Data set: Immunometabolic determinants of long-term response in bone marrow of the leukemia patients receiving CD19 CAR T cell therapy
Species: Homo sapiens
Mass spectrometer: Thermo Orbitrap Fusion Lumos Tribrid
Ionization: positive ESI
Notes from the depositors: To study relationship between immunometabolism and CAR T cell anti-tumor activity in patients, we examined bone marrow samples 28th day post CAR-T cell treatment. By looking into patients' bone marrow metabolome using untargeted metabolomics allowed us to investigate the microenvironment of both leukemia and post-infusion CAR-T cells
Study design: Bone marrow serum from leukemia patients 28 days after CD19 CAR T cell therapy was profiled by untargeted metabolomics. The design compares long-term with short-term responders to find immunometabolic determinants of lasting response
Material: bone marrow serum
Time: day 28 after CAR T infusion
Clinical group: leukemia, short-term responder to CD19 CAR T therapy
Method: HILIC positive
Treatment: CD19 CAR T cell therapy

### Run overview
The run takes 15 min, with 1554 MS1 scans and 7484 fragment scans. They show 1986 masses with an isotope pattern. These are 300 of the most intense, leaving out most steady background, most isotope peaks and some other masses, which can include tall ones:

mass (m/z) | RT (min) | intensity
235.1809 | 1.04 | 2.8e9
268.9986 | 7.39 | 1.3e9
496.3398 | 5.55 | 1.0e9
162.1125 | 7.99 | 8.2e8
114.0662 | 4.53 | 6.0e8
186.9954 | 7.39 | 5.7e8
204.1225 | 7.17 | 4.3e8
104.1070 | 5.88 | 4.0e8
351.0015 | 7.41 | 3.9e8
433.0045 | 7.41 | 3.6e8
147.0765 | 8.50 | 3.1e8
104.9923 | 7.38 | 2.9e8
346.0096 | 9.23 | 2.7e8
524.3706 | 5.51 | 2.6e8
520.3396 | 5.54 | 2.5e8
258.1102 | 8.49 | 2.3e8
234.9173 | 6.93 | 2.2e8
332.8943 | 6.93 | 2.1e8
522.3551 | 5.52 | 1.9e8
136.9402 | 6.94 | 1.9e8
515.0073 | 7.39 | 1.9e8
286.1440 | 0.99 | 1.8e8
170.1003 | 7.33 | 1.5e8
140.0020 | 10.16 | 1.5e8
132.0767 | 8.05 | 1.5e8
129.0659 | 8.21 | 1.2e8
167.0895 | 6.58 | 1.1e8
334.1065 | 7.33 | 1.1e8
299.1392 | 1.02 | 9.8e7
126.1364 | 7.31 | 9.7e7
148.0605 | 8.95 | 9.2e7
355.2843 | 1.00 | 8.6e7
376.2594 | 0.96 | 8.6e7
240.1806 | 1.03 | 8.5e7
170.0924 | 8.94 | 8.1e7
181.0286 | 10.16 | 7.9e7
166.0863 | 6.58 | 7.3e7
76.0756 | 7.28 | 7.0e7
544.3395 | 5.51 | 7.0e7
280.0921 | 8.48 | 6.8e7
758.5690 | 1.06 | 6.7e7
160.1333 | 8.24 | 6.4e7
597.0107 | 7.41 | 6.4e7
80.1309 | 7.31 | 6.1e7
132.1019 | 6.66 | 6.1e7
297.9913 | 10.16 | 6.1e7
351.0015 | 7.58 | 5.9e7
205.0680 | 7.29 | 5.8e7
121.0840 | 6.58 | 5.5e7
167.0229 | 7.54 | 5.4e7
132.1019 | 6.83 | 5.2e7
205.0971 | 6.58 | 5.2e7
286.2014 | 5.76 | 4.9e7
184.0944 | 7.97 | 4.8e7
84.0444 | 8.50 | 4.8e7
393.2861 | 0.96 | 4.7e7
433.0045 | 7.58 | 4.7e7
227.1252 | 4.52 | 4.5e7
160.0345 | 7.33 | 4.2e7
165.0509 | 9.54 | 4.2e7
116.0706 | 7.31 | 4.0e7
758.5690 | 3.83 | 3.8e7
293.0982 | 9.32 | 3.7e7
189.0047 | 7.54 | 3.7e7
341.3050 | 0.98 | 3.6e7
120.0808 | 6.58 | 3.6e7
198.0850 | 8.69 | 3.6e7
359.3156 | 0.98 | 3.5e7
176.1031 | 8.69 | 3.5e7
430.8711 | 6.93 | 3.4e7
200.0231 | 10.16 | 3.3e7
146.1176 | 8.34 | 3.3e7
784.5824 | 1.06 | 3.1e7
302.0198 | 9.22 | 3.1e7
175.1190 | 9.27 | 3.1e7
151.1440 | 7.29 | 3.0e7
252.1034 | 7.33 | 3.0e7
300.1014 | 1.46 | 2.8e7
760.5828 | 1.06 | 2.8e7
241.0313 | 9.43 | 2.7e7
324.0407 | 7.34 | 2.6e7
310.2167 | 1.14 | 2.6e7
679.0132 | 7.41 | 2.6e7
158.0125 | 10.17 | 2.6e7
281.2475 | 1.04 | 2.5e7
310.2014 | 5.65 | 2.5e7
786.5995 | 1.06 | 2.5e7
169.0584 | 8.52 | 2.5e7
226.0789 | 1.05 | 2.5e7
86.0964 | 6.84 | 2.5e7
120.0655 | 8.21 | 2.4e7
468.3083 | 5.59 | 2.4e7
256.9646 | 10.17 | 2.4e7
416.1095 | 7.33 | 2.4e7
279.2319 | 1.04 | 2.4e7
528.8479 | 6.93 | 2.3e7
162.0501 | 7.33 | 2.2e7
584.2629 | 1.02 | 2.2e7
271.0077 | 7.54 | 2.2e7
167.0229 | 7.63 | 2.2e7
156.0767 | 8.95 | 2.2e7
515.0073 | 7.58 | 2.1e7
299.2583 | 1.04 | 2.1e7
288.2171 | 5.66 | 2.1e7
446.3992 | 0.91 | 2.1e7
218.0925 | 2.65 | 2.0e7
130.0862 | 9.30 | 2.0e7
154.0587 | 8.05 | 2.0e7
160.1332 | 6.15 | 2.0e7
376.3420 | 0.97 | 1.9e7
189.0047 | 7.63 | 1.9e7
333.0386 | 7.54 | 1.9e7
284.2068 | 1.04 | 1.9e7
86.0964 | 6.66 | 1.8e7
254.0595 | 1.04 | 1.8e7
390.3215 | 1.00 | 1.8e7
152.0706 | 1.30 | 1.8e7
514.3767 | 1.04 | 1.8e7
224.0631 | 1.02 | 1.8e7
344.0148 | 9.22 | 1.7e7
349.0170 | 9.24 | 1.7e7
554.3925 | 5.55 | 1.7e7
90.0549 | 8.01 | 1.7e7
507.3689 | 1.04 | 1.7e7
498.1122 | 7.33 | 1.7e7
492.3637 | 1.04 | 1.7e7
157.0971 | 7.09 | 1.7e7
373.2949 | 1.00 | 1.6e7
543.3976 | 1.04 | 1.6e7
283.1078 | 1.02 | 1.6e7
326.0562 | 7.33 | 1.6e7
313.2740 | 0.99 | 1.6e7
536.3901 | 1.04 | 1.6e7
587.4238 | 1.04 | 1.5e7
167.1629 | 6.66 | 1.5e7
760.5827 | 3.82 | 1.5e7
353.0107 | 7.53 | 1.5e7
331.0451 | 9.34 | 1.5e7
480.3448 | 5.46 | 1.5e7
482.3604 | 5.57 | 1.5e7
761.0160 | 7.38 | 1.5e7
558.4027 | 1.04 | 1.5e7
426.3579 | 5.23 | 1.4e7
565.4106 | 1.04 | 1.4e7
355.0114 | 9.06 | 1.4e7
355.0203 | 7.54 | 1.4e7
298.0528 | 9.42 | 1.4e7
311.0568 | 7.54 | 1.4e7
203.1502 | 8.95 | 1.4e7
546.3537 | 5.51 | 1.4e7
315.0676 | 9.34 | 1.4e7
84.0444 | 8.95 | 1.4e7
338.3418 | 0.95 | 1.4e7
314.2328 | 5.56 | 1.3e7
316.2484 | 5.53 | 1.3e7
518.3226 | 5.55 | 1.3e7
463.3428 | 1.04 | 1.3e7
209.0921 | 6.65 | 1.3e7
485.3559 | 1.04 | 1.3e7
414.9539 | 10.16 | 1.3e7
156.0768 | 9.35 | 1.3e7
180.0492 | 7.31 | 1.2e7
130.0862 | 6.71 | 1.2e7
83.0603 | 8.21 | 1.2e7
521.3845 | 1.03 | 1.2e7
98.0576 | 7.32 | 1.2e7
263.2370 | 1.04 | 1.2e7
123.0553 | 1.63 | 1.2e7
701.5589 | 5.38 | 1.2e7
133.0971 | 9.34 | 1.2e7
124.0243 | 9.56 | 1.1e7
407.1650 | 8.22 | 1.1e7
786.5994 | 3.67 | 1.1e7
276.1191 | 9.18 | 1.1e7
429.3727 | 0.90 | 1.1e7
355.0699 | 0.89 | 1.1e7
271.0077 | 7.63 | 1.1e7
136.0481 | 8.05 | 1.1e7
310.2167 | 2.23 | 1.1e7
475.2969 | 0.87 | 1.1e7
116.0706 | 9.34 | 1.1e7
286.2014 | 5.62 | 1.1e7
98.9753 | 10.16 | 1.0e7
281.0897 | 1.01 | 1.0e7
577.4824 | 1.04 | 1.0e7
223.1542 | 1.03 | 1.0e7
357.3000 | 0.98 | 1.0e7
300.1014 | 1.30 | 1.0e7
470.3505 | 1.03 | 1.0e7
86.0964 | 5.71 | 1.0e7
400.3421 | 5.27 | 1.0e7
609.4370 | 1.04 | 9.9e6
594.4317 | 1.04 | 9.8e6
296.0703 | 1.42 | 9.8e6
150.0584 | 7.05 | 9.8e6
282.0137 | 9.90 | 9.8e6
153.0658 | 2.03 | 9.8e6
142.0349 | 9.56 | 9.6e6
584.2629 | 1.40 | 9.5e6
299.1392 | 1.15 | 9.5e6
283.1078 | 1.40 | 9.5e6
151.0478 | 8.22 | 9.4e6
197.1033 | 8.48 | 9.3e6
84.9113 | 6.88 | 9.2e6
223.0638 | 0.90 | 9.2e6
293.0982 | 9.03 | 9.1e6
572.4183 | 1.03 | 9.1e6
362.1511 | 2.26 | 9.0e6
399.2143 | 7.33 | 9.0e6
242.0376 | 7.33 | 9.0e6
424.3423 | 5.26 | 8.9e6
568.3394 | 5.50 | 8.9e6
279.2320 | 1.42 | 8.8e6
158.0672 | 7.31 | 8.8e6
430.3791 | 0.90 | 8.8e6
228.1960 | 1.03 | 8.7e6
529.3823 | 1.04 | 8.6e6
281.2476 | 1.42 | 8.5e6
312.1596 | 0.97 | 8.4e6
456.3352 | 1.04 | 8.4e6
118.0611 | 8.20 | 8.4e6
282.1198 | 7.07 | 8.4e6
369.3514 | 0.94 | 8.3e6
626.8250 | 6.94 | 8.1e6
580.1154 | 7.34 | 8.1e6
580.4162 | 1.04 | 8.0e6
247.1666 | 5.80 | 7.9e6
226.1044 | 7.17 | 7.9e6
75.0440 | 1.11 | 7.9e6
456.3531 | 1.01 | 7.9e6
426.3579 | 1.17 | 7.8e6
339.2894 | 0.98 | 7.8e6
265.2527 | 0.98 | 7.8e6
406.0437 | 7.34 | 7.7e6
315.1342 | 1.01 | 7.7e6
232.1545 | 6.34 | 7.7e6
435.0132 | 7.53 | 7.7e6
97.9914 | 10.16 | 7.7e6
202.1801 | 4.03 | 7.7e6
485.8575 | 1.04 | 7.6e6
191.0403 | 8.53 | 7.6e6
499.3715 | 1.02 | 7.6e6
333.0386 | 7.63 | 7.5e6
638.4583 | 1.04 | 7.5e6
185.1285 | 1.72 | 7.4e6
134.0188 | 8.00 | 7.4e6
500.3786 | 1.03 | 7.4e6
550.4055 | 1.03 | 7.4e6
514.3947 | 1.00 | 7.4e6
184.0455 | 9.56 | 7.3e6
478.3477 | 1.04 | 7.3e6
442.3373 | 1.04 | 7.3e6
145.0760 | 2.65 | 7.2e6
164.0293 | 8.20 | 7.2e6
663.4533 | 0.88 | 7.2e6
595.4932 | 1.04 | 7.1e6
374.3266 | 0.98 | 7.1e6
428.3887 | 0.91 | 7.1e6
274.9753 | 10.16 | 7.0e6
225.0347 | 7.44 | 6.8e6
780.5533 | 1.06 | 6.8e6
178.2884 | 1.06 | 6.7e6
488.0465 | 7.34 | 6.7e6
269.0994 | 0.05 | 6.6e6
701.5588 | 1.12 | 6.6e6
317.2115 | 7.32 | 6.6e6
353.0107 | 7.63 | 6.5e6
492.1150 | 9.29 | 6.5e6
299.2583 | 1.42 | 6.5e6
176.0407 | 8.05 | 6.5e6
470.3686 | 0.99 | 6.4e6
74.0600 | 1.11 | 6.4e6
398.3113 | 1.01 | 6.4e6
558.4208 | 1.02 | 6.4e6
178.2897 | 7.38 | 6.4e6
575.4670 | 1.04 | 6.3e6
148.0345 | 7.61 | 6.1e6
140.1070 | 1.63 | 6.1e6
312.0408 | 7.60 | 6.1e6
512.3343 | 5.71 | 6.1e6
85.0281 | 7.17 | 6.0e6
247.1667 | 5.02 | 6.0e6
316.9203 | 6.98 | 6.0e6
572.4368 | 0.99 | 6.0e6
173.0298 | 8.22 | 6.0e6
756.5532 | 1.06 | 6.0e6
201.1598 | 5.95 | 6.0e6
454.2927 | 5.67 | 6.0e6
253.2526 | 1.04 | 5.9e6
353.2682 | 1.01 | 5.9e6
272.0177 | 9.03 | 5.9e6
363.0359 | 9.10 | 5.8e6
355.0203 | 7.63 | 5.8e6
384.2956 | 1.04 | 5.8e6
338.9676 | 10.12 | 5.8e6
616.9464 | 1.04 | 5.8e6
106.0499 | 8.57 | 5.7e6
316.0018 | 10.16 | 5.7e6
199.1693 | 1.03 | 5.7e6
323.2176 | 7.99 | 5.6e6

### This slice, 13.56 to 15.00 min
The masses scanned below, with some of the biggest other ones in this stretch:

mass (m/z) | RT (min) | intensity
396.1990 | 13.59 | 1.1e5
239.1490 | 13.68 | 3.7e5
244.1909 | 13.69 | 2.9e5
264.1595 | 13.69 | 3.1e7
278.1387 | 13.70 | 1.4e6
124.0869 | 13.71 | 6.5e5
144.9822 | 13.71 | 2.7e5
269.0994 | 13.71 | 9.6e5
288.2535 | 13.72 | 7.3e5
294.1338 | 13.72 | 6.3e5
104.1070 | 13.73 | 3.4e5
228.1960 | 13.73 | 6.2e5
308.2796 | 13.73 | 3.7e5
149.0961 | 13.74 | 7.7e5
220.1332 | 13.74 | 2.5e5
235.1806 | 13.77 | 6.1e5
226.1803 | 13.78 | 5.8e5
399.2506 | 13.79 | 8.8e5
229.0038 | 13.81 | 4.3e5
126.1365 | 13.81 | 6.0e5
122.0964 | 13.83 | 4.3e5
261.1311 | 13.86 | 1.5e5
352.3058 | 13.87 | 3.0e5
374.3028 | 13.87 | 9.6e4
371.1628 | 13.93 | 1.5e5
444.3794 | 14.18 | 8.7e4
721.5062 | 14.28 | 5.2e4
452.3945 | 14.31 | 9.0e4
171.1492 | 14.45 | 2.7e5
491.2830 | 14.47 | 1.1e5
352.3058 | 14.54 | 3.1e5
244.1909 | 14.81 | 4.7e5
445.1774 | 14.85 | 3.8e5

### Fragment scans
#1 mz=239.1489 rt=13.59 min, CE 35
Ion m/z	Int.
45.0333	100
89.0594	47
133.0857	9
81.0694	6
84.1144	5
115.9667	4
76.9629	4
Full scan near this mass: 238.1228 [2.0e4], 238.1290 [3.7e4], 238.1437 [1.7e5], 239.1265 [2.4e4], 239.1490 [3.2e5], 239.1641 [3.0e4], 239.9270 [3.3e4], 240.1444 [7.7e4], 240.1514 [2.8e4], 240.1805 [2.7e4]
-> Fragment formulas: 133.0857 C6H13O3+, 89.0594 C4H9O2+, 81.0694 C6H9+, 45.0333 C2H5O+. Likely pentaethylene glycol, OCCOCCOCCOCCOCCO or a close isomer (C10H22O6, [M+H]+). Class: Organooxygen compounds.
Candidates for C10H22O6 [M+H]+, with the chance of each:
- pentaethylene glycol, OCCOCCOCCOCCOCCO 0.49
- none of these 0.51

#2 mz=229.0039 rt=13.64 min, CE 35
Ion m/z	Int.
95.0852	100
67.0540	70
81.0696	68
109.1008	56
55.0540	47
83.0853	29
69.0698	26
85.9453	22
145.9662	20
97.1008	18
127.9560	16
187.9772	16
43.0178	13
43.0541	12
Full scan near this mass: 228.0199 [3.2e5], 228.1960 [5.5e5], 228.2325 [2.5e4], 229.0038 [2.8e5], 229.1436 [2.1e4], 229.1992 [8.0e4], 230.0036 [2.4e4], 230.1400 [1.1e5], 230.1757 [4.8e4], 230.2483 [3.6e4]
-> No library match. No confident formula.

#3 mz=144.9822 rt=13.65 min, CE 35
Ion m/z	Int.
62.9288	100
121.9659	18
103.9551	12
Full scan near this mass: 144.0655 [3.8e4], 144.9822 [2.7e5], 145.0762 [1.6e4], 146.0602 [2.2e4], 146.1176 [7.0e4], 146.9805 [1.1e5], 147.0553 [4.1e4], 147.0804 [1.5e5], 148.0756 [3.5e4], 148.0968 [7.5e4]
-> Likely inorganic or metal-containing ion.

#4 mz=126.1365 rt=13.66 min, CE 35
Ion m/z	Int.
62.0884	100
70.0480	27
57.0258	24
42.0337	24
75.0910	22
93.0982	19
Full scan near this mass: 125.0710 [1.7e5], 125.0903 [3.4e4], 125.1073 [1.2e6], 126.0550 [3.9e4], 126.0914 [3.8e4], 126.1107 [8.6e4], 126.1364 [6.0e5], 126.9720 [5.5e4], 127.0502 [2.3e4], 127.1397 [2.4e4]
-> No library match. No confident formula.

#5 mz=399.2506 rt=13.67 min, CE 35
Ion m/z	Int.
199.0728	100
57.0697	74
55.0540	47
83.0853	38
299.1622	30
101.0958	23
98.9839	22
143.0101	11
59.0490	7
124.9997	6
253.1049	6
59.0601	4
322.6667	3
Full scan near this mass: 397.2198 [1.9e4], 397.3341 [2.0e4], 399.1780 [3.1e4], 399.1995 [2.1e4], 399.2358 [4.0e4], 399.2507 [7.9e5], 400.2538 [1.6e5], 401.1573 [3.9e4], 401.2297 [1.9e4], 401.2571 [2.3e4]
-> Peaks explained: 199.0728 C6H16O5P+, 101.0958 C6H13O+, 98.9839 H4O4P+, 83.0853 C6H11+, 57.0697 C4H9+, 55.0540 C4H7+. Tri(butoxyethyl)phosphate, CCCCOCCOP(=O)(OCCOCCCC)OCCOCCCC or a close isomer (C18H39O7P, [M+H]+). Class: Organic phosphoric acids and derivatives.
Candidates for C18H39O7P [M+H]+, with the chance of each:
- Tri(butoxyethyl)phosphate, CCCCOCCOP(=O)(OCCOCCCC)OCCOCCCC 0.48
- none of these 0.52

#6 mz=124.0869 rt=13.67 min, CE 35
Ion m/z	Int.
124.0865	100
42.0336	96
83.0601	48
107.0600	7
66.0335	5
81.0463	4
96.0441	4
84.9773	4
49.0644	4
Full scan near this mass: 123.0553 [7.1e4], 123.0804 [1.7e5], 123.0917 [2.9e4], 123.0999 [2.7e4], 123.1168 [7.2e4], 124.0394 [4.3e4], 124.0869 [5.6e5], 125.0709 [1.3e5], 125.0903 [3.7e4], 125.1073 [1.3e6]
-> Fragment formulas: 107.0600 C6H7N2+, 83.0601 C4H7N2+, 66.0335 C4H4N+, 42.0336 C2H4N+. The ion is C6H10N3+.

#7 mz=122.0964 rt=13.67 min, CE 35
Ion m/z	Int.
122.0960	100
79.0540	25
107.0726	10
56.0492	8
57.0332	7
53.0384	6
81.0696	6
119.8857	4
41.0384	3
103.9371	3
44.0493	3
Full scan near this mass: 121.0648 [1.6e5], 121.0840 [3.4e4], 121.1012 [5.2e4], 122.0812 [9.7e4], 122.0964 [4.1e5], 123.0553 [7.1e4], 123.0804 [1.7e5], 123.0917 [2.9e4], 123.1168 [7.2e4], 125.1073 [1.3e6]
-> Assigned ions: 79.0540 C6H7+, 56.0492 C3H6N+. C8H12N+; most likely C8H11N as [M+H]+. No structure assigned. Class: Pyridines and derivatives.
Candidates for C8H11N [M+H]+, with the chance of each:
- 2,4,6-Trimethylpyridine, Cc1cc(C)nc(C)c1 0.46
- 2,3,6-trimethylpyridine, Cc1ccc(C)c(C)n1 0.06
- none of these 0.48

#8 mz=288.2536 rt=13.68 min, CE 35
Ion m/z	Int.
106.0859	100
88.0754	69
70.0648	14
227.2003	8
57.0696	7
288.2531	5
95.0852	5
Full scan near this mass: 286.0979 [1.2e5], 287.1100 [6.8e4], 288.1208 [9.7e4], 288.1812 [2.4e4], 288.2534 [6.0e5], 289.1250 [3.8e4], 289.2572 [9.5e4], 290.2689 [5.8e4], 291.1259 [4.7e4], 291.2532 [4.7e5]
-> Assigned ions: 106.0859 C4H12NO2+, 88.0754 C4H10NO+, 70.0648 C4H8N+. Level 2: Lauryl diethanolamide | C16H33NO3 | [M+H]+ | CCCCCCCCCCCC(=O)N(CCO)CCO Chain, branch and double-bond positions are not determined. Compound class: Lipids and lipid-like molecules > Fatty Acyls.

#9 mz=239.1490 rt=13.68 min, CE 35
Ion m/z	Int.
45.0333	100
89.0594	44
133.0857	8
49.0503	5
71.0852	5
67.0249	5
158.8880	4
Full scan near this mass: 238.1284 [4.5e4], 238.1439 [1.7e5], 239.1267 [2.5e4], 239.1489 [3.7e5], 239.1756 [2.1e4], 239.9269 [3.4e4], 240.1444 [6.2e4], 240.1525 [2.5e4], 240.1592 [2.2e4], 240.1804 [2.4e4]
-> Fragments: 133.0857 C6H13O3+, 89.0594 C4H9O2+, 71.0852 C5H11+, 45.0333 C2H5O+. Likely pentaethylene glycol, OCCOCCOCCOCCOCCO or a close isomer (C10H22O6, [M+H]+). Class: Organooxygen compounds.
Candidates for C10H22O6 [M+H]+, with the chance of each:
- pentaethylene glycol, OCCOCCOCCOCCOCCO 0.49
- none of these 0.51

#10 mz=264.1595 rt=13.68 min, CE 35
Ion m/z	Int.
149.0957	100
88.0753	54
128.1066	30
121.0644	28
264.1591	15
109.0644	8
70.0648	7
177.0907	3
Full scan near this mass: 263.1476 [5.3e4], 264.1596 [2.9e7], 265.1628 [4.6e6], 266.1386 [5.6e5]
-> Assigned ions: 149.0957 C10H13O+, 128.1066 C7H14NO+, 121.0644 C8H9O+, 88.0753 C4H10NO+. The ion is C15H22NO3+. Class: Organooxygen compounds.

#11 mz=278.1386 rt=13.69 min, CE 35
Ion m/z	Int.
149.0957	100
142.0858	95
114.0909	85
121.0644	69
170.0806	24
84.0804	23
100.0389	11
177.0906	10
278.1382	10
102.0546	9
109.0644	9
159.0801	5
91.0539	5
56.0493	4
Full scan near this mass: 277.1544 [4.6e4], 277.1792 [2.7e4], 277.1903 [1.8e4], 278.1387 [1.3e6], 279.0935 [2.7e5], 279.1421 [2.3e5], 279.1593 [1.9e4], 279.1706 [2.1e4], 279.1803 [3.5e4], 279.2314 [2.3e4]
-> Assigned product ions: 149.0957 C10H13O+, 142.0858 C7H12NO2+. C15H20NO4+; most likely C15H19NO4 as [M+H]+. No structure assigned. Class: Carboxylic acids and derivatives.

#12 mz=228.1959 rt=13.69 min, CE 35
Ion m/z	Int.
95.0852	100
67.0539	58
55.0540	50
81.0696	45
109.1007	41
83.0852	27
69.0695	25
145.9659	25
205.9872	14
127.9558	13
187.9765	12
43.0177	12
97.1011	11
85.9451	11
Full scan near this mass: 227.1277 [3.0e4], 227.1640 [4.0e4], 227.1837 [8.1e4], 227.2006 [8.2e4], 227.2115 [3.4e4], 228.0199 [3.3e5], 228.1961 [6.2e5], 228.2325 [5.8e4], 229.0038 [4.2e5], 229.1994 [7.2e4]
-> Assigned product ions: 109.1007 C8H13+, 95.0852 C7H11+, 83.0852 C6H11+, 81.0696 C6H9+, 67.0539 C5H7+, 55.0540 C4H7+. The ion is C13H26NO2+.

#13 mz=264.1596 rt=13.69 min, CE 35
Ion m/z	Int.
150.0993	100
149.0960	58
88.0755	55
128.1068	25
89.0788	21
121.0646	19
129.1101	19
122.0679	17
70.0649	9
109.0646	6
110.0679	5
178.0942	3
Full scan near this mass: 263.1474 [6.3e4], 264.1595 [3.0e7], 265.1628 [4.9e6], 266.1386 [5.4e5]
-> Assigned product ions: 149.0960 C10H13O+, 128.1068 C7H14NO+, 88.0755 C4H10NO+. C15H22NO3+; most likely C15H21NO3 as [M+H]+. No structure assigned.
Candidates for C15H21NO3 [M+H]+, with the chance of each:
- 1-(4-methoxyphenyl)-2-methyl-2-morpholin-4-ylpropan-1-one, COc1ccc(C(=O)C(C)(C)N2CCOCC2)cc1 0.27
- 1-(3-methoxyphenyl)-2-methyl-2-morpholin-4-ylpropan-1-one, COc1cccc(C(=O)C(C)(C)N2CCOCC2)c1 0.05
- 2-(4-methoxyphenyl)-2-methyl-1-morpholin-4-ylpropan-1-one, COc1ccc(C(C)(C)C(=O)N2CCOCC2)cc1 0.04
- none of these 0.64

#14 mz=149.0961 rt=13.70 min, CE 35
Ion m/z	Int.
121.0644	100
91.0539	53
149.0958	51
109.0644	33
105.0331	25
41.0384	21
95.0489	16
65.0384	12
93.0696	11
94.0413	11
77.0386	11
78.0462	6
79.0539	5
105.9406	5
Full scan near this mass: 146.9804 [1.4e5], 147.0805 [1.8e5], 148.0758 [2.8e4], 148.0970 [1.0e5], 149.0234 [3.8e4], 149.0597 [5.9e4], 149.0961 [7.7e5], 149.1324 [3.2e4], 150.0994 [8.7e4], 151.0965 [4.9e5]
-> Fragment formulas: 121.0644 C8H9O+, 109.0644 C7H9O+, 91.0539 C7H7+. The ion is C10H13O+.

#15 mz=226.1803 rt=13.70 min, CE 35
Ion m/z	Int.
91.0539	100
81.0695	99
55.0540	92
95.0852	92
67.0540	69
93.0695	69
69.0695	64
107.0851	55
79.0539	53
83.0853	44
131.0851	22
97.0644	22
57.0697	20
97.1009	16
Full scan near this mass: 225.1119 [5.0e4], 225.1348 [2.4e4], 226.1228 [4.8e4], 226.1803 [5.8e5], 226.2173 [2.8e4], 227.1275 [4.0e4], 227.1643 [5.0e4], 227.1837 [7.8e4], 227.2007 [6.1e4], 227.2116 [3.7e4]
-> Peaks explained: 91.0539 C7H7+, 81.0695 C6H9+. The ion is C13H24NO2+.

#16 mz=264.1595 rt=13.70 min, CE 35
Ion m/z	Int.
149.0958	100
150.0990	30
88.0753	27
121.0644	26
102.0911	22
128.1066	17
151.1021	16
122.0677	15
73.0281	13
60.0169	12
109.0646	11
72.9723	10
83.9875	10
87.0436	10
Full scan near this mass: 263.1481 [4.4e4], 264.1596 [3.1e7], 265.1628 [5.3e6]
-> C15H22NO3+; most likely C15H21NO3 as [M+H]+. No structure assigned.
Candidates for C15H21NO3 [M+H]+, with the chance of each:
- 2-(4-methoxyphenyl)-2-methyl-1-morpholin-4-ylpropan-1-one, COc1ccc(C(C)(C)C(=O)N2CCOCC2)cc1 0.06
- 1-(4-methoxyphenyl)-2-methyl-2-morpholin-4-ylpropan-1-one, COc1ccc(C(=O)C(C)(C)N2CCOCC2)cc1 0.04
- 2-(2-methoxyphenyl)-2-methyl-1-morpholin-4-ylpropan-1-one, COc1ccccc1C(C)(C)C(=O)N1CCOCC1 0.03
- none of these 0.87

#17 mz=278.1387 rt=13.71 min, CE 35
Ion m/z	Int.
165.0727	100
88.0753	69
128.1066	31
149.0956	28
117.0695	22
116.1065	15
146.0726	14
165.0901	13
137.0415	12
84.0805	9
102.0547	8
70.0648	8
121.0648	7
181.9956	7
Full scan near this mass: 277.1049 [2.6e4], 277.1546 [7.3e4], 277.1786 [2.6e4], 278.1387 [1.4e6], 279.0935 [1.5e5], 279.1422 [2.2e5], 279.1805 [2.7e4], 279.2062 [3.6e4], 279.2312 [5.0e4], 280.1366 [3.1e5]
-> C15H20NO4+; most likely C15H19NO4 as [M+H]+. No structure assigned. Class: Carboxylic acids and derivatives. This scan alone may not settle the call.

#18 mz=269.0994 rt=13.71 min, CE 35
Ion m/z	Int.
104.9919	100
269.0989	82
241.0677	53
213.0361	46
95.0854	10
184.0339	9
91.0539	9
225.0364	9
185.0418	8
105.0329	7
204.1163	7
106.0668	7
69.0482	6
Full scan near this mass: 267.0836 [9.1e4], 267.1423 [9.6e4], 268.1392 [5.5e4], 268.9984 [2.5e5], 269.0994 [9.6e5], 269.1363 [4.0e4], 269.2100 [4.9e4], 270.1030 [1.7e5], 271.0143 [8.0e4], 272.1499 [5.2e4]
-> Peaks explained: 241.0677 C15H13OS+, 225.0364 C14H9OS+, 213.0361 C13H9OS+, 185.0418 C12H9S+, 95.0854 C7H11+, 91.0539 C7H7+. The ion is C17H17OS+. Class: Benzothiophenes.

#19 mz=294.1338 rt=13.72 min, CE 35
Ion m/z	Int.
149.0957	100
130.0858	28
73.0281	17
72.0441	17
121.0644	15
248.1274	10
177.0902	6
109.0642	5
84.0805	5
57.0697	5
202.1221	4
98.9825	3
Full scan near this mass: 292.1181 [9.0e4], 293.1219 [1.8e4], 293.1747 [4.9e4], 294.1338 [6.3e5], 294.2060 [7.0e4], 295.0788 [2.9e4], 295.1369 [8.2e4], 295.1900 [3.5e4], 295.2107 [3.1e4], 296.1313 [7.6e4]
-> Fragments: 149.0957 C10H13O+, 130.0858 C6H12NO2+. C15H20NO5+; most likely C15H19NO5 as [M+H]+. No structure assigned.

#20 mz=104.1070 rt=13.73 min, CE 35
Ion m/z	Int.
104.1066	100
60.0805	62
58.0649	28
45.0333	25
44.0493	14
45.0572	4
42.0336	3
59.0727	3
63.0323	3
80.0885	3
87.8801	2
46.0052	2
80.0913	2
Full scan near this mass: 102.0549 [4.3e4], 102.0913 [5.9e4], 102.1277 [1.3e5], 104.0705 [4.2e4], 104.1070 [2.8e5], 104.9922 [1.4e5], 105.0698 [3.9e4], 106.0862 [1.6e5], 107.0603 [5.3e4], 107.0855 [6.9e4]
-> The precursor loses C3H9N (trimethylamine) to 45.0333. Diagnostic: 60.0805 protonated trimethylamine, 58.0649 dimethyliminium. Choline, C5H14NO, [M]+, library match (level 2). SMILES C[N+](C)(C)CCO. (Organic nitrogen compounds > Organonitrogen compounds)

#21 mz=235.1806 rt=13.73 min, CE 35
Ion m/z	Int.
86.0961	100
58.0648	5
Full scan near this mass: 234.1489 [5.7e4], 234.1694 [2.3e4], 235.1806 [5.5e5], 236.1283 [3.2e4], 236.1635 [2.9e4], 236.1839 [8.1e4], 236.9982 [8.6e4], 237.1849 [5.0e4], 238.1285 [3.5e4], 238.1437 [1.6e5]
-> C14H23N2O+; most likely C14H22N2O as [M+H]+. No structure assigned.

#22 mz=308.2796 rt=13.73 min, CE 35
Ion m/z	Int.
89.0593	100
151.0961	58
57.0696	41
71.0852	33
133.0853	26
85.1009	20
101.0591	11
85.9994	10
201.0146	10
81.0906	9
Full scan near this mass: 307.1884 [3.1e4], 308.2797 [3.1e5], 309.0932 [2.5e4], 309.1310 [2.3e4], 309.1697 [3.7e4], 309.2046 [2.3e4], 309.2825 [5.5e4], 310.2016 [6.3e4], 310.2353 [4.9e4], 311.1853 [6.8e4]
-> Assigned product ions: 151.0961 C6H15O4+, 85.1009 C6H13+, 71.0852 C5H11+, 57.0696 C4H9+. C16H38NO4+; most likely C16H34O4 as [M+NH4]+. No structure assigned. Class: Organooxygen compounds.
Candidates for C16H34O4 [M+NH4]+, with the chance of each:
- 2-[2-(2-decoxyethoxy)ethoxy]ethanol, CCCCCCCCCCOCCOCCOCCO 0.49
- 2-[2-[2-(8-methylnonoxy)ethoxy]ethoxy]ethanol, CC(C)CCCCCCCOCCOCCOCCO 0.14
- 2-[2-[2-(3-methylnonoxy)ethoxy]ethoxy]ethanol, CCCCCCC(C)CCOCCOCCOCCO 0.06
- 2-[2-[2-(7-methylnonoxy)ethoxy]ethoxy]ethanol, CCC(C)CCCCCCOCCOCCOCCO 0.04
- none of these 0.27

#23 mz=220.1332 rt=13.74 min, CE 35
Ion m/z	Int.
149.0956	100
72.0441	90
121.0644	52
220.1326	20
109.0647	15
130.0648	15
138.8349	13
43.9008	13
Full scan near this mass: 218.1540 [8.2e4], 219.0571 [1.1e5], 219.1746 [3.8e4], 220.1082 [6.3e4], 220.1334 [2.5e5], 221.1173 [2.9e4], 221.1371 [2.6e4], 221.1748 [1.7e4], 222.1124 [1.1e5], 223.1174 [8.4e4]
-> Peaks explained: 149.0956 C10H13O+, 121.0644 C8H9O+, 72.0441 C3H6NO+. Best ion formula, uncertain: C13H18NO2+.

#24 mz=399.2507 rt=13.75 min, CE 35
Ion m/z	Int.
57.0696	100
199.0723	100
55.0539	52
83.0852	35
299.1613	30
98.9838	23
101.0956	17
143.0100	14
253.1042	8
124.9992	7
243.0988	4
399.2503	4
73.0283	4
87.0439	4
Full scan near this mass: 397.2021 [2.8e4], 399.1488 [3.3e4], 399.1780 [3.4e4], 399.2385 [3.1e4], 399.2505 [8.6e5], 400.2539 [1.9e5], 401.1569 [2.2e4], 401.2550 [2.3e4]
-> Assigned ions: 199.0723 C6H16O5P+, 83.0852 C6H11+, 57.0696 C4H9+, 55.0539 C4H7+. Tri(butoxyethyl)phosphate, CCCCOCCOP(=O)(OCCOCCCC)OCCOCCCC or a close isomer (C18H39O7P, [M+H]+). Class: Organic phosphoric acids and derivatives.
Candidates for C18H39O7P [M+H]+, with the chance of each:
- Tri(butoxyethyl)phosphate, CCCCOCCOP(=O)(OCCOCCCC)OCCOCCCC 0.48
- none of these 0.52

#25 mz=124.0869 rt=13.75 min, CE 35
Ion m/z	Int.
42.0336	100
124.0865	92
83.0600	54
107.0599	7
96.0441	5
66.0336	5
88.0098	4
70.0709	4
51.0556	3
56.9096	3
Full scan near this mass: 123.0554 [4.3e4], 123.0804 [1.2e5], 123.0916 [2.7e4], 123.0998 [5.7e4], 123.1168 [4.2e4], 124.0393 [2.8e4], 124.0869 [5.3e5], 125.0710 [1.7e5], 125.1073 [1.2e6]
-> Peaks explained: 107.0599 C6H7N2+, 83.0600 C4H7N2+, 42.0336 C2H4N+. The ion is C6H10N3+.

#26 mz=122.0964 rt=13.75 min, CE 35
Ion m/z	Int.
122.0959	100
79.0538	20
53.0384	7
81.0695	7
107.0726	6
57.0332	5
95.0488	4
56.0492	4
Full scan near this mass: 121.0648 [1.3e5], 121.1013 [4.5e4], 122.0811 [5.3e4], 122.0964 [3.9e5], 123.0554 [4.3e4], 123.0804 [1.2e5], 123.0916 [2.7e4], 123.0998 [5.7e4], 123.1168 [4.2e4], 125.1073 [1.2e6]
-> Assigned product ions: 81.0695 C6H9+, 79.0538 C6H7+, 56.0492 C3H6N+, 53.0384 C4H5+. The ion is C8H12N+. Class: Pyridines and derivatives.

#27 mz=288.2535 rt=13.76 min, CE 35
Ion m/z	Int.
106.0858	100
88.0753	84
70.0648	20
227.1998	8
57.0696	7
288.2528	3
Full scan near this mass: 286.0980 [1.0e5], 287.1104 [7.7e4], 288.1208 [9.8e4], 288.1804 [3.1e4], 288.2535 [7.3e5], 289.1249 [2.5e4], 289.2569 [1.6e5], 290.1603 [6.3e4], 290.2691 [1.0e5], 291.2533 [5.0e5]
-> Peaks explained: 227.1998 C14H27O2+, 106.0858 C4H12NO2+, 88.0753 C4H10NO+, 70.0648 C4H8N+. [M+H]+ of Lauryl diethanolamide (C16H33NO3); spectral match. CCCCCCCCCCCC(=O)N(CCO)CCO Branching and double-bond position are not determined by this spectrum. (Lipids and lipid-like molecules / Fatty Acyls)

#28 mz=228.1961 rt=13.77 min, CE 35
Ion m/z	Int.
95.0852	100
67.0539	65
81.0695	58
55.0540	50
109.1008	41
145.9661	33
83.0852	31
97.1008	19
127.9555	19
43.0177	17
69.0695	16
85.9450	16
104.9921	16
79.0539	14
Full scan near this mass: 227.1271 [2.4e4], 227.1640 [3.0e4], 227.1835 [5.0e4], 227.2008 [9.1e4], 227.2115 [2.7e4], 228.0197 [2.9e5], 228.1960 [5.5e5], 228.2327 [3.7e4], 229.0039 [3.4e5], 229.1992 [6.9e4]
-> Peaks explained: 109.1008 C8H13+, 95.0852 C7H11+, 83.0852 C6H11+, 81.0695 C6H9+, 67.0539 C5H7+, 55.0540 C4H7+. The ion is C13H26NO2+.

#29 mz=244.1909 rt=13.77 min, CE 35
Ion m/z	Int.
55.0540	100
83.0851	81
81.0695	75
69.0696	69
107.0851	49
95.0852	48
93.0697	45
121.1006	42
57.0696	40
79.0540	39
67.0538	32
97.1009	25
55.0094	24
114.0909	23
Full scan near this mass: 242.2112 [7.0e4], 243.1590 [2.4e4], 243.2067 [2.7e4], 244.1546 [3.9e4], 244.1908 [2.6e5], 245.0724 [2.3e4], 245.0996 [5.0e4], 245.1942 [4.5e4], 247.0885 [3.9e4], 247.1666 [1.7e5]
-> Peaks explained: 107.0851 C8H11+, 95.0852 C7H11+, 83.0851 C6H11+, 81.0695 C6H9+, 69.0696 C5H9+, 55.0540 C4H7+. C13H26NO3+; most likely C13H25NO3 as [M+H]+. No structure assigned.

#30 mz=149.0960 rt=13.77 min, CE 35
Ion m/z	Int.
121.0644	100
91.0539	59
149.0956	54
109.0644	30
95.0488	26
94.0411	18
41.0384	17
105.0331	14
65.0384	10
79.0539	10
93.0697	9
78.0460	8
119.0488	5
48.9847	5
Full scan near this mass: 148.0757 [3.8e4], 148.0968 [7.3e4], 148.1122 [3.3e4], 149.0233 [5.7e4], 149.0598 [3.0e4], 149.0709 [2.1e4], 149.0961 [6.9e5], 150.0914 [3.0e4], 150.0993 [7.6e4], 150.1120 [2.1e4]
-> Fragment formulas: 121.0644 C8H9O+, 109.0644 C7H9O+, 95.0488 C6H7O+, 91.0539 C7H7+. The ion is C10H13O+.

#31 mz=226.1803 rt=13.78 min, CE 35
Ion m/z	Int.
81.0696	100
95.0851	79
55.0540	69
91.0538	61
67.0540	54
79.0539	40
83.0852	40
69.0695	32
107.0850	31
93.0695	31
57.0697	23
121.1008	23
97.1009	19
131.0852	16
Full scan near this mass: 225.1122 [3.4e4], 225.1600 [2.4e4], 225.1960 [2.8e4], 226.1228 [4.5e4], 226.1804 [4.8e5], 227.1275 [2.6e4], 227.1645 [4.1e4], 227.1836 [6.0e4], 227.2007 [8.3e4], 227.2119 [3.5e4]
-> Assigned product ions: 95.0851 C7H11+, 81.0696 C6H9+, 55.0540 C4H7+. The ion is C13H24NO2+.

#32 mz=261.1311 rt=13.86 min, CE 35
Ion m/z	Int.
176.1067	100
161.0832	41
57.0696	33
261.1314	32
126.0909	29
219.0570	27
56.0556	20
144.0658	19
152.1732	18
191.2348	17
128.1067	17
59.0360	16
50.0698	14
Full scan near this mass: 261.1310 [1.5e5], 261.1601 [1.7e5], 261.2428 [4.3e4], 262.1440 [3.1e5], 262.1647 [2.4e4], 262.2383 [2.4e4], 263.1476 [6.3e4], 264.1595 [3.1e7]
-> The ion is C10H22NaO6+. Another ion of the same compound would help confirm this. Some main peaks are unassigned, so the spectrum may be mixed. The spectrum may be mixed.

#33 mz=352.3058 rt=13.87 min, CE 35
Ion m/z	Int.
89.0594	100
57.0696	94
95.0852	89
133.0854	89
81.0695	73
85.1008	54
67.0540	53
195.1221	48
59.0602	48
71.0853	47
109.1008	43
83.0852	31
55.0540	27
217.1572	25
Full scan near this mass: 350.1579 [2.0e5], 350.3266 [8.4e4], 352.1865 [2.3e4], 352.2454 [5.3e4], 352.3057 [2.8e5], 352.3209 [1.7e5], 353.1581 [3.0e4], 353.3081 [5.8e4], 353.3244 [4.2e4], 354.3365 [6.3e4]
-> Fragments: 195.1221 C8H19O5+, 95.0852 C7H11+, 85.1008 C6H13+, 81.0695 C6H9+, 67.0540 C5H7+, 57.0696 C4H9+. C18H42NO5+; most likely C18H38O5 as [M+NH4]+. No structure assigned. Class: Organooxygen compounds.
Candidates for C18H38O5 [M+NH4]+, with the chance of each:
- 2-[2-[2-(2-decoxyethoxy)ethoxy]ethoxy]ethanol, CCCCCCCCCCOCCOCCOCCOCCO 0.17
- none of these 0.83

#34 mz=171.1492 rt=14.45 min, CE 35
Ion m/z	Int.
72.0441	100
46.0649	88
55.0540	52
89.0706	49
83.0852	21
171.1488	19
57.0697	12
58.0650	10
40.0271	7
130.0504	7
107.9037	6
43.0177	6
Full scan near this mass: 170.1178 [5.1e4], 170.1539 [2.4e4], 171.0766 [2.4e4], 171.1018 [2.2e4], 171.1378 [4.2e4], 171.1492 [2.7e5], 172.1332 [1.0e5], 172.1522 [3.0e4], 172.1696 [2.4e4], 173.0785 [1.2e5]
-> [M+H]+ of C9H18N2O; best candidate, uncertain: 3-Cyclohexyl-1,1-dimethylurea, CN(C)C(=O)NC1CCCCC1. Class: Organic carbonic acids and derivatives.
Candidates for C9H18N2O [M+H]+, with the chance of each:
- 3-Cyclohexyl-1,1-dimethylurea, CN(C)C(=O)NC1CCCCC1 0.70
- none of these 0.30

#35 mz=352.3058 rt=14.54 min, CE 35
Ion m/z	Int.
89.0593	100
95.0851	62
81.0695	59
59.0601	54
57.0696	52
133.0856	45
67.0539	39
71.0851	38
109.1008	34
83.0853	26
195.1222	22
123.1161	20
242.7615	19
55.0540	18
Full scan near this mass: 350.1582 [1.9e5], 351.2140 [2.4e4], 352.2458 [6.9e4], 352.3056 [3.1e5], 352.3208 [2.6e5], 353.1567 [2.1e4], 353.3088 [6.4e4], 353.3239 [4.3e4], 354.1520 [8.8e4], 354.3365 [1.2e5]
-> Assigned ions: 95.0851 C7H11+, 81.0695 C6H9+. C18H42NO5+; most likely C18H38O5 as [M+NH4]+. No structure assigned. Class: Organooxygen compounds. The spectrum may be mixed.
Candidates for C18H38O5 [M+NH4]+, with the chance of each:
- 2-[2-[2-(2-decoxyethoxy)ethoxy]ethoxy]ethanol, CCCCCCCCCCOCCOCCOCCOCCO 0.17
- none of these 0.83

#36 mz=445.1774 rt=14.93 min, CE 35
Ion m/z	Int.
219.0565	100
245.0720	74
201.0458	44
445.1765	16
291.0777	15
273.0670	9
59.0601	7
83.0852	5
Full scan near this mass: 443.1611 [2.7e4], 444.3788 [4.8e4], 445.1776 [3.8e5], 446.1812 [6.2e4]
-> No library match. No confident formula. Small ions: 83.0852 C6H11+, 59.0601 C2H7N2+.

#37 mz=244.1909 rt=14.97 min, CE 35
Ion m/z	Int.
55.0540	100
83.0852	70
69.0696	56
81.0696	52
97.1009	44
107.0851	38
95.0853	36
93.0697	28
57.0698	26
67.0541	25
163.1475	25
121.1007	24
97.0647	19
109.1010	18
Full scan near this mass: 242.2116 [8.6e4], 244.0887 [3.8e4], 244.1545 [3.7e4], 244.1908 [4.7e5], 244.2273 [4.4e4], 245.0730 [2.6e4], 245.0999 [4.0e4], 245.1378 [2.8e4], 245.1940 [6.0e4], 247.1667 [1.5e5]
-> Fragment formulas: 83.0852 C6H11+, 69.0696 C5H9+, 55.0540 C4H7+. C13H26NO3+; most likely C13H25NO3 as [M+H]+. No structure assigned.

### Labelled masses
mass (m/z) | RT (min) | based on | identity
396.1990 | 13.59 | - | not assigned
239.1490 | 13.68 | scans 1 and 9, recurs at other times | likely pentaethylene glycol or an isomer, C10H22O6 [M+H]+, usually a lab contaminant (perhaps background, or a peak's tail)
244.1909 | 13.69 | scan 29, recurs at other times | probably C13H25NO3 [M+H]+ (perhaps background, or a peak's tail)
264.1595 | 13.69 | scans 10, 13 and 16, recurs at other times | probably C15H21NO3 [M+H]+ (perhaps background, or a peak's tail)
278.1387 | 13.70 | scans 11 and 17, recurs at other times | probably C15H19NO4 [M+H]+ (perhaps background, or a peak's tail)
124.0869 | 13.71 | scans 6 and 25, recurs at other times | C6H10N3+ (perhaps background, or a peak's tail)
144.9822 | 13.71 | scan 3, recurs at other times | probably an inorganic or metal-containing ion (perhaps background, or a peak's tail)
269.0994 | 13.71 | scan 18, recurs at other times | C17H17OS+ (perhaps background, or a peak's tail)
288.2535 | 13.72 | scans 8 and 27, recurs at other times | putatively Lauryl diethanolamide or an isomer, C16H33NO3 [M+H]+, usually a lab contaminant (perhaps background, or a peak's tail)
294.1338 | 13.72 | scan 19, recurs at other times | probably C15H19NO5 [M+H]+ (perhaps background, or a peak's tail)
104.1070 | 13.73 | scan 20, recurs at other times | putatively Choline, C5H14NO [M]+ (perhaps background, or a peak's tail)
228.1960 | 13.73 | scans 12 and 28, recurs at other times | C13H26NO2+ (perhaps background, or a peak's tail)
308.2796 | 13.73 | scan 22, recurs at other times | probably C16H34O4 [M+NH4]+ (perhaps background, or a peak's tail)
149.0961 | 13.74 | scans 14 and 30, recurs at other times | C10H13O+ (perhaps background, or a peak's tail)
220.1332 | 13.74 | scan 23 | tentatively C13H18NO2+
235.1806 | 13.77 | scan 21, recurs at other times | probably C14H22N2O [M+H]+ (perhaps background, or a peak's tail)
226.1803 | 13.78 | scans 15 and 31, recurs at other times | C13H24NO2+ (perhaps background, or a peak's tail)
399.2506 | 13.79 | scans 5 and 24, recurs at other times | Tri(butoxyethyl)phosphate or an isomer, C18H39O7P [M+H]+, usually a lab contaminant (perhaps background, or a peak's tail)
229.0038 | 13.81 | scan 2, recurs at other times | not assigned (perhaps background, or a peak's tail)
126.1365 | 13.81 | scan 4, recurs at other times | not assigned (perhaps background, or a peak's tail)
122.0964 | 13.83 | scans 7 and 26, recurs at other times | probably C8H11N [M+H]+ (perhaps background, or a peak's tail)
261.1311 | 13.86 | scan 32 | probably C10H22NaO6+ (the spectrum may be mixed)
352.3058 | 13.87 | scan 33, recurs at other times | probably C18H38O5 [M+NH4]+ (perhaps background, or a peak's tail)
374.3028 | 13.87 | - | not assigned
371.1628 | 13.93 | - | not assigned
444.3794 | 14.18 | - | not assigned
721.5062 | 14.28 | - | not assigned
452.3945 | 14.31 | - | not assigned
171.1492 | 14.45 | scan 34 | tentatively 3-Cyclohexyl-1,1-dimethylurea, C9H18N2O [M+H]+
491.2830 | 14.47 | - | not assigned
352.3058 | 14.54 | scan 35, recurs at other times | probably C18H38O5 [M+NH4]+ (the spectrum may be mixed) (perhaps background, or a peak's tail)
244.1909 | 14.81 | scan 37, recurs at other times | probably C13H25NO3 [M+H]+ (perhaps background, or a peak's tail)
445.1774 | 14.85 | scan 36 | not assigned